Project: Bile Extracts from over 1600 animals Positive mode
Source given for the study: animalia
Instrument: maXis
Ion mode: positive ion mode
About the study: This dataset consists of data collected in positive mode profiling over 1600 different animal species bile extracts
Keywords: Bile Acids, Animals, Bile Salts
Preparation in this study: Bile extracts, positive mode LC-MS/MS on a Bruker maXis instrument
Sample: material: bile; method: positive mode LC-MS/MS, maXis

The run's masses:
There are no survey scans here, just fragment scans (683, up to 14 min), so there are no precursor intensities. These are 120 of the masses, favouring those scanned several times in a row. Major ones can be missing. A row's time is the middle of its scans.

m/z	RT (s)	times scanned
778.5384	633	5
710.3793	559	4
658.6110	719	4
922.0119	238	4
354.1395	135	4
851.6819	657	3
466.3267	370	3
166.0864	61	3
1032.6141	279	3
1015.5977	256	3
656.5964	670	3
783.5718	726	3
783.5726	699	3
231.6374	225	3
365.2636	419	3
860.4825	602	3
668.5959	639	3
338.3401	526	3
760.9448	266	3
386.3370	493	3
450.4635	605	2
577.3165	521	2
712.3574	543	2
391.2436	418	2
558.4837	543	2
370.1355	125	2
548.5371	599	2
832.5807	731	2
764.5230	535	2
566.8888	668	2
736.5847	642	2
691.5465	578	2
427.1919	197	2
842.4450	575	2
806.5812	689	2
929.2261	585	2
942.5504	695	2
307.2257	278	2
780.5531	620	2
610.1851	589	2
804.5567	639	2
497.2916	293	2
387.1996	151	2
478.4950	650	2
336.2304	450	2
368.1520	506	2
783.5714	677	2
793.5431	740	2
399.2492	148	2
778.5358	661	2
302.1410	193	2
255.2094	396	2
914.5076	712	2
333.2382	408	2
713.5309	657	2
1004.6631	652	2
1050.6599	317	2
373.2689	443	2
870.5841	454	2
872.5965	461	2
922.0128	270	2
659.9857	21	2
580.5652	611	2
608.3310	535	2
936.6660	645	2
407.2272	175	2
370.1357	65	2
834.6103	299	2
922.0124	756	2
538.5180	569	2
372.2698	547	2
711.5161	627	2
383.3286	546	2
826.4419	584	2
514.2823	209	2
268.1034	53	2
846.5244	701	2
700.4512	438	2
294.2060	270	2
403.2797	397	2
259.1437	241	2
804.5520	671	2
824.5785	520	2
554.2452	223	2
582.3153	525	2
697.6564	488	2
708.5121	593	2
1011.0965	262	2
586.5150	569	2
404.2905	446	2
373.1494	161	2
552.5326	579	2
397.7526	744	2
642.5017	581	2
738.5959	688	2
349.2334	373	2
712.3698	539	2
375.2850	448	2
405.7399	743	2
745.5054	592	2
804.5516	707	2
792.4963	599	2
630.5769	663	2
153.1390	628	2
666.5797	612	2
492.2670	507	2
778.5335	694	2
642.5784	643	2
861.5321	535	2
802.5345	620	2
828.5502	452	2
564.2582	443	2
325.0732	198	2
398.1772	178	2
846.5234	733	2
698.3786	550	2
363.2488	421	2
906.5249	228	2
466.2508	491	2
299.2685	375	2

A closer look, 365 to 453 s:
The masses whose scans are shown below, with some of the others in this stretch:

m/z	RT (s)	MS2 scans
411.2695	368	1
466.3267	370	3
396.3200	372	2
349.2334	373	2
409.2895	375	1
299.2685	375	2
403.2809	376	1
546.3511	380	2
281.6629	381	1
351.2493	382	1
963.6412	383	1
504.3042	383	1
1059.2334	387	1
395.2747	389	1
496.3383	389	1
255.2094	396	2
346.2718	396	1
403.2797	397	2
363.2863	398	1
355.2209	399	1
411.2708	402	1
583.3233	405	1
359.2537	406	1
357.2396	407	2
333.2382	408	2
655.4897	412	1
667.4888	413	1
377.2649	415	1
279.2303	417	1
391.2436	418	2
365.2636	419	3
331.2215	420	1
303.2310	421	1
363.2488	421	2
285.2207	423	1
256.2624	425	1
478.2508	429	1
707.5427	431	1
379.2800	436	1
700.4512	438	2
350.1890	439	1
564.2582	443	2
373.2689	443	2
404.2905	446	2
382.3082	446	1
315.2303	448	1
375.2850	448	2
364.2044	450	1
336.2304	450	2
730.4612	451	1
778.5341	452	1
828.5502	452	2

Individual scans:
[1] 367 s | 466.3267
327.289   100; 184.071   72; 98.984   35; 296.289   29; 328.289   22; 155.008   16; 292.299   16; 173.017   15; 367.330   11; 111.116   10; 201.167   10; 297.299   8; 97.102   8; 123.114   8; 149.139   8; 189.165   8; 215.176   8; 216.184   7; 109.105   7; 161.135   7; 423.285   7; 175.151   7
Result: Best ion formula, uncertain: C23H49NO6P+. Confidence 0.57.
Fragment ions: 97.102: C7H13+ | 98.984: H4O4P+ | 111.116: C8H15+ | 184.071: C5H15NO4P+ | 189.165: C14H21+ | 215.176: C16H23+ | 292.299: C20H38N+ | 327.289: C20H39O3+ | 423.285: C21H44O6P+

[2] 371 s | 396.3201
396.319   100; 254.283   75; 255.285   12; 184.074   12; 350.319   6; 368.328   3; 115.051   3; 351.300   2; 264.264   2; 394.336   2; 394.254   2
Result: Candidate ion formulas, none certain: C22H42N3O3+, score 0.24. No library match.

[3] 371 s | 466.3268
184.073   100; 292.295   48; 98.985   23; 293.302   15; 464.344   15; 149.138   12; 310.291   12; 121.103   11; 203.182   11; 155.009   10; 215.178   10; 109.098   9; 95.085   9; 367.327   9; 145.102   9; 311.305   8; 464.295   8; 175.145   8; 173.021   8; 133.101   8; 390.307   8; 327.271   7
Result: Best ion formula, uncertain: C23H49NO6P+. A better scan would help confirm this. Confidence 0.78.
Fragment ions: 95.085: C7H11+ | 98.985: H4O4P+ | 121.103: C9H13+ | 133.101: C10H13+ | 145.102: C11H13+ | 155.009: C3H8O5P+ | 215.178: C16H23+

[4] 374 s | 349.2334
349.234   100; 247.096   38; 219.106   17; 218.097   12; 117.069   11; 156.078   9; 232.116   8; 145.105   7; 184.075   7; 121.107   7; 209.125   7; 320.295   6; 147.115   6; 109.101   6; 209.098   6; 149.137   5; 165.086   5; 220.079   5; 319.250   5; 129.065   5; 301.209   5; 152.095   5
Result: Best ion formula, uncertain: C21H33O4+. The call may need more than this one scan.

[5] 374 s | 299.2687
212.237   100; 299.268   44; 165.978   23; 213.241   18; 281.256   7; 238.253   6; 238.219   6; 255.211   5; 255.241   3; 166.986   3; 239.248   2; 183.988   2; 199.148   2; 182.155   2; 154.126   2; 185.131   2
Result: Candidate ion formulas, none certain: C17H35N2O2+, score 0.72. The first would be C17H34N2O2 as [M+H]+. If C17H35N2O2+: fragment formulas: 281.256 C17H33N2O+, 238.253 C16H32N+, 212.237 C14H30N+. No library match.

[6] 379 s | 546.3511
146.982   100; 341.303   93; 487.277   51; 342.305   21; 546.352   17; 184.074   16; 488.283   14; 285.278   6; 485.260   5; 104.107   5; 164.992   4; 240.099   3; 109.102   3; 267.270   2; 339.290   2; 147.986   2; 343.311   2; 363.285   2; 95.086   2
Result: Likely the lipid LPC 18:0 (C26H54NO7P, [M+Na]+). Confidence 0.77.
Fragment ions: 104.107: C5H14NO+ | 285.278: C18H37O2+ | 341.303: C21H41O3+ | 487.277: C23H45NaO7P+ | 546.352: C26H54NNaO7P+ precursor

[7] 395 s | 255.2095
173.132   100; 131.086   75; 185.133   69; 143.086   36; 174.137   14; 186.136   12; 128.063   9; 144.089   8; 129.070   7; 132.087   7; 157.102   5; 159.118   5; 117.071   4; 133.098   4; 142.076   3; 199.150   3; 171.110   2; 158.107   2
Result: The ion is C19H27+. Confidence 0.99.
Fragment ions: 117.071: C9H9+ | 129.070: C10H9+ | 131.086: C10H11+ | 143.086: C11H11+ | 157.102: C12H13+ | 159.118: C12H15+ | 173.132: C13H17+ | 185.133: C14H17+
Structure candidates, most likely first: 18-Norabieta-8,11,13-trien-4-ol, CC(C)c1ccc2c(c1)CCC1C(C)(O)CCCC21C as [M+H-H2O]+ (24%) | CC1=CCCC2(C)c3ccc(C(C)C)cc3CCC12 as [M+H]+ (in silico) (6%) | CC1=CCC2(C)c3ccc(C(C)C)cc3CCC2C1 as [M+H]+ (4%) | not listed (66%)

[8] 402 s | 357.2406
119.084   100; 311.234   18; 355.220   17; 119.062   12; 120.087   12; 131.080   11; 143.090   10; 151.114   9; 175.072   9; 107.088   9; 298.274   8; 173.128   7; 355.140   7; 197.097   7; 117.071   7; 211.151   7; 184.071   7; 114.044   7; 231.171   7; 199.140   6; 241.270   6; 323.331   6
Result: Best ion formula, uncertain: C23H33O3+. Another ion of the same compound would help confirm this. Confidence 0.66.
Fragment ions: 117.071: C9H9+ | 119.084: C9H11+ | 197.097: C14H13O+ | 231.171: C16H23O+ | 311.234: C22H31O+

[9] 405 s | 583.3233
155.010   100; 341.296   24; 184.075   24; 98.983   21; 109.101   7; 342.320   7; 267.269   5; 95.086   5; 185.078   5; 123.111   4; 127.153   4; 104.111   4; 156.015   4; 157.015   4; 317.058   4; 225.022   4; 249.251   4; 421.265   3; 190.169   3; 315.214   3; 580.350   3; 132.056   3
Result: Likely the lipid LPI 18:0 (C27H53O12P, [M+H-H2O]+). A better scan would help confirm this. Confidence 0.79.
Fragment ions: 95.086: C7H11+ | 98.983: H4O4P+ | 109.101: C8H13+ | 155.010: C3H8O5P+ | 267.269: C18H35O+

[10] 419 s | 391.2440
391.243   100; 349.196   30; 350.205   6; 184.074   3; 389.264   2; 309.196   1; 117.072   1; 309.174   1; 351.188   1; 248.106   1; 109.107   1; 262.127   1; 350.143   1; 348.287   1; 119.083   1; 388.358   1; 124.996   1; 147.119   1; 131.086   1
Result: Neutral losses: C3H6 to 349.196. Candidate ion formulas, none certain: C18H35N2O7+, score 0.09. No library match.

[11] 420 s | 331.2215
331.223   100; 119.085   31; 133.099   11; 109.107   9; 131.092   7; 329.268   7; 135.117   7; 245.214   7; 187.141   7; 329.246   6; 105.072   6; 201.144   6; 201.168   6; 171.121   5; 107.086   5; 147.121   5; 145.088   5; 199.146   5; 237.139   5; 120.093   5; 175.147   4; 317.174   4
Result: The ion is C19H32NaO3+. Another ion of the same compound would help confirm this.

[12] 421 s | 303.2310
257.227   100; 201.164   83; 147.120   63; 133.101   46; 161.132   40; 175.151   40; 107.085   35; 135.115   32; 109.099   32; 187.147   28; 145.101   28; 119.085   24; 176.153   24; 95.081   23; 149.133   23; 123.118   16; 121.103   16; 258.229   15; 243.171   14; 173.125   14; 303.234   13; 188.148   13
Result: The ion is C20H31O2+. Confidence 1.00. Class: Prenol lipids.
Fragment ions: 107.085: C8H11+ | 109.099: C8H13+ | 119.085: C9H11+ | 123.118: C9H15+ | 133.101: C10H13+ | 135.115: C10H15+ | 145.101: C11H13+ | 149.133: C11H17+ | 161.132: C12H17+ | 187.147: C14H19+ | 201.164: C15H21+ | 257.227: C19H29+ | 303.234: C20H31O2+ precursor
Structure candidates for C20H30O2 [M+H]+, most likely first: (5xi,9xi,13alpha)-Pimara-7,15-dien-18-oic acid, C=CC1(C)CCC2C(=CCC3C(C)(C(=O)O)CCCC23C)C1 (22%) | not listed (78%)

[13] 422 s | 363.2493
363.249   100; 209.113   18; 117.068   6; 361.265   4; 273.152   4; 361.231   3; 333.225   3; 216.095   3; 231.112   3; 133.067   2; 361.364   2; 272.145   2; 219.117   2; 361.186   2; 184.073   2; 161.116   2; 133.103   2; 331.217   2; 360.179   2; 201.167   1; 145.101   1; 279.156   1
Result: Best ion formula, uncertain: C20H36NaO4+. A better scan would help confirm this.

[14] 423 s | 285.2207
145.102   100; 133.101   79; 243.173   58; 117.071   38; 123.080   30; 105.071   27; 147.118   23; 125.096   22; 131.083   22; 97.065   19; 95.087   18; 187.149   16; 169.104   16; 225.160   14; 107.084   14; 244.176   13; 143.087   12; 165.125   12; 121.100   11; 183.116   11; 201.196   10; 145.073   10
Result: The ion is C20H29O+. Confidence 0.99. Class: Prenol lipids.
Fragment ions: 97.065: C6H9O+ | 105.071: C8H9+ | 107.084: C8H11+ | 117.071: C9H9+ | 121.100: C9H13+ | 123.080: C8H11O+ | 125.096: C8H13O+ | 133.101: C10H13+ | 145.102: C11H13+ | 147.118: C11H15+ | 165.125: C11H17O+ | 183.116: C14H15+ | 187.149: C14H19+ | 243.173: C17H23O+

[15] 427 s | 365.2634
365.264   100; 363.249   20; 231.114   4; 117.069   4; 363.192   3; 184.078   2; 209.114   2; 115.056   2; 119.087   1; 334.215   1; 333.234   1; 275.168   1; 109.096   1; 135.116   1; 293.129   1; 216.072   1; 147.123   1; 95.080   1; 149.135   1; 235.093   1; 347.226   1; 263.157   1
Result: The ion is C20H38NaO4+. Another ion of the same compound would help confirm this.

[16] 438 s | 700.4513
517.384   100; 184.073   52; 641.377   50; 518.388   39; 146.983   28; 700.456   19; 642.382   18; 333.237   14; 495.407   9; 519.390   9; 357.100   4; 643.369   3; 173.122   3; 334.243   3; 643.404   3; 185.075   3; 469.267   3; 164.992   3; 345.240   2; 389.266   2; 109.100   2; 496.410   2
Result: Ion C35H68NNaO9P+, likely [M+Na]+ of C35H68NO9P; structure open. Confidence 0.96.
Fragment ions: 333.237: C19H34NaO3+ | 641.377: C32H59NaO9P+ | 700.456: C35H68NNaO9P+ precursor

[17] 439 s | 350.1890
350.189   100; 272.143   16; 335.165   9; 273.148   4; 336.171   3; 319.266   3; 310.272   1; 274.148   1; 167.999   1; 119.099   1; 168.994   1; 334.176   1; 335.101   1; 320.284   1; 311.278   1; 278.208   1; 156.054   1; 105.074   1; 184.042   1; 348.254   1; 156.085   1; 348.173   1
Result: Neutral losses: C6H6 to 272.143. Candidate ion formulas, none certain: C18H28N3O2S+, score 0.16. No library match.

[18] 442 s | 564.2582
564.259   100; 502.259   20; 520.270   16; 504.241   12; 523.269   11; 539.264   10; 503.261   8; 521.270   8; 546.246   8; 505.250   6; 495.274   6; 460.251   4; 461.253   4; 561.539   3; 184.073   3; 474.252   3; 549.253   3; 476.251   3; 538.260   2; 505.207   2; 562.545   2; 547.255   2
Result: Neutral losses: H2O to 546.246, CO2 to 520.270. Candidate ion formulas, none certain: C23H43NNaO13+, score 0.17. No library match.

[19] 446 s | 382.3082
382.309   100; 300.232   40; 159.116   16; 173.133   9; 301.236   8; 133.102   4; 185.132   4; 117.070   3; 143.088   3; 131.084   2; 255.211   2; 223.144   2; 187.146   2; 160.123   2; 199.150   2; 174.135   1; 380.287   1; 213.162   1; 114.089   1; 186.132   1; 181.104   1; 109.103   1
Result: Ion C26H40NO+, likely [M+H]+ of C26H39NO; structure open. Confidence 0.99.
Fragment ions: 117.070: C9H9+ | 131.084: C10H11+ | 133.102: C10H13+ | 159.116: C12H15+ | 173.133: C13H17+ | 185.132: C14H17+ | 187.146: C14H19+ | 255.211: C19H27+ | 300.232: C20H30NO+ | 382.309: C26H40NO+ precursor
Structure candidates for C26H39NO [M+H]+, most likely first: CC(C)c1ccc2c(c1)CCC1C(C)(C(=O)NC3CCCCC3)CCCC21C (48%) | C=C1CC23CCC4C(C)(C(=O)NC5CCCCC5)CCCC4(C)C2=CCC1C3 (12%) | not listed (40%)

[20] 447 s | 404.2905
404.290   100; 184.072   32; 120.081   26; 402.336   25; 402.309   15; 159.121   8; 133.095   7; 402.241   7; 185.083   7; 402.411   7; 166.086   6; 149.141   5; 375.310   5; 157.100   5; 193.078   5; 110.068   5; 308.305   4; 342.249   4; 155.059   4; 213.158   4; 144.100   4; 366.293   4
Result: Comes out with scan 19, and together they fit one molecule, C26H39NO, as [M+H]+ there and [M+Na]+ here. Without that clue: By mass alone: 149.141 C5H17N4O+, 133.095 C5H13N2O2+, 120.081 C8H10N+. Formula: undetermined. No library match.

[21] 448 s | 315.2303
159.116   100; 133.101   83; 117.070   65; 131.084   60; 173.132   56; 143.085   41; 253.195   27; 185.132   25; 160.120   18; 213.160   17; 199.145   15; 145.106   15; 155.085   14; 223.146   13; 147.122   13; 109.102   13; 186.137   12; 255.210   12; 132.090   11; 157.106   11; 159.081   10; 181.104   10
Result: Ion C21H31O2+, likely [M+H]+ of C21H30O2; structure open. Confidence 0.93. Class: Prenol lipids.
Fragment ions: 109.102: C8H13+ | 117.070: C9H9+ | 131.084: C10H11+ | 133.101: C10H13+ | 143.085: C11H11+ | 155.085: C12H11+ | 159.081: C11H11O+ | 159.116: C12H15+ | 173.132: C13H17+ | 185.132: C14H17+ | 253.195: C19H25+ | 255.210: C19H27+
Structure candidates for C21H30O2 [M+H]+, most likely first: Methyl dehydroabietate, COC(=O)C1(C)CCCC2(C)c3ccc(C(C)C)cc3CCC12 (45%) | not listed (55%)

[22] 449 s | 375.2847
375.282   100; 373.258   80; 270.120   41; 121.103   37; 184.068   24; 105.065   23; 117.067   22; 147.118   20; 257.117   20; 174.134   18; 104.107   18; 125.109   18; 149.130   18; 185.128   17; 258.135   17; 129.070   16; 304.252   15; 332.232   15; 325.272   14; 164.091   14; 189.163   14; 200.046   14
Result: Best ion formula, uncertain: C22H40NaO3+. Another ion of the same compound would help confirm this.

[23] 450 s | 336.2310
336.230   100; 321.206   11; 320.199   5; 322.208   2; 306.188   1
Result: Best ion formula, uncertain: C23H30NO+. Confidence 0.61.
Fragment ions: 320.199: C22H26NO+ | 336.230: C23H30NO+ precursor

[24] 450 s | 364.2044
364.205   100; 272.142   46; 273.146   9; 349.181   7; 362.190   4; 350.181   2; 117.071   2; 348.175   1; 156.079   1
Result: Candidate ion formulas, none certain: C19H30N3O2S+, score 0.09. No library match.

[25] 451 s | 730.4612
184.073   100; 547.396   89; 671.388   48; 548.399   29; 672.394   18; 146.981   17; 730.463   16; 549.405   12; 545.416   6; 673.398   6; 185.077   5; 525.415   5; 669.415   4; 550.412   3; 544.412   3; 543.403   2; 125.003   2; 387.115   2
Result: The ion is C36H70NNaO10P+. Confidence 0.97. Class: Glycerophospholipids.
Fragment ions: 146.981: C2H5NaO4P+ | 671.388: C33H61NaO10P+ | 730.463: C36H70NNaO10P+ precursor

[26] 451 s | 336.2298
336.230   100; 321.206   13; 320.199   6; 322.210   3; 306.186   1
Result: Best ion formula, uncertain: C23H30NO+. Confidence 0.61.
Fragment ions: 306.186: C21H24NO+ | 320.199: C22H26NO+ | 336.230: C23H30NO+ precursor

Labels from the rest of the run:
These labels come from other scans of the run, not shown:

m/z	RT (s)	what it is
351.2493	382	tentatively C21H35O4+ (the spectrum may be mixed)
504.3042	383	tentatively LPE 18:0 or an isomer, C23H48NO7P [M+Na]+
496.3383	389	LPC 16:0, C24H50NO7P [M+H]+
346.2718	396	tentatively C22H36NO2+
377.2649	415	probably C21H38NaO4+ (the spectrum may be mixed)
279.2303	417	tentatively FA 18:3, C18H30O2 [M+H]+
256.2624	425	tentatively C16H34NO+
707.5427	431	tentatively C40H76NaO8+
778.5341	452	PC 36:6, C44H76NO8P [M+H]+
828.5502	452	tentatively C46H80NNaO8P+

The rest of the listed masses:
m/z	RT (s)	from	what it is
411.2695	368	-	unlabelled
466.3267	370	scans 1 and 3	tentatively C23H49NO6P+
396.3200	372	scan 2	unlabelled
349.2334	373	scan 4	tentatively C21H33O4+
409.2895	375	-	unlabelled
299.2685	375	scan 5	unlabelled
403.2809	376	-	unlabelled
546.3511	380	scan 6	likely LPC 18:0, C26H54NO7P [M+Na]+
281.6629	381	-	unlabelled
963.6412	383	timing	probably [2M+H]+ of the molecule that gives 504.3042 (tentatively LPE 18:0 or an isomer)
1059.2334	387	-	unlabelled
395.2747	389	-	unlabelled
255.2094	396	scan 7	C19H27+
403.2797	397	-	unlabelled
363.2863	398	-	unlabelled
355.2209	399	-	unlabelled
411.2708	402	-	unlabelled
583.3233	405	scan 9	likely LPI 18:0, C27H53O12P [M+H-H2O]+
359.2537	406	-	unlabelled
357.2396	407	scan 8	tentatively C23H33O3+
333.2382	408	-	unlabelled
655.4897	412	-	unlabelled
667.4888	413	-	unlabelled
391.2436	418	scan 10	unlabelled
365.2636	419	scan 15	probably C20H38NaO4+
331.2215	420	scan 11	probably C19H32NaO3+
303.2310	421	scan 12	C20H31O2+
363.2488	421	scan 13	tentatively C20H36NaO4+
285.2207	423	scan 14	C20H29O+
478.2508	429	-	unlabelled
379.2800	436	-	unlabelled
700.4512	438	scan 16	probably C35H68NO9P [M+Na]+
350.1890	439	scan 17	unlabelled
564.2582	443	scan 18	unlabelled
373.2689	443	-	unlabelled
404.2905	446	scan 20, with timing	probably [M+Na]+ of the molecule that gives 382.3082 (C26H39NO)
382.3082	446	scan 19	probably C26H39NO [M+H]+
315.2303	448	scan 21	probably C21H30O2 [M+H]+
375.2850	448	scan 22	tentatively C22H40NaO3+
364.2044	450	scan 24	unlabelled
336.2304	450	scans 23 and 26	tentatively C23H30NO+
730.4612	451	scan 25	C36H70NNaO10P+

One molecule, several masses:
- At 383 s, 2 masses probably come from one molecule, tentatively LPE 18:0 or an isomer (C23H48NO7P): 504.3042 [M+Na]+ and 963.6412 [2M+H]+.
- At 446 s, 2 masses probably come from one molecule, C26H39NO: 382.3082 [M+H]+ and 404.2905 [M+Na]+.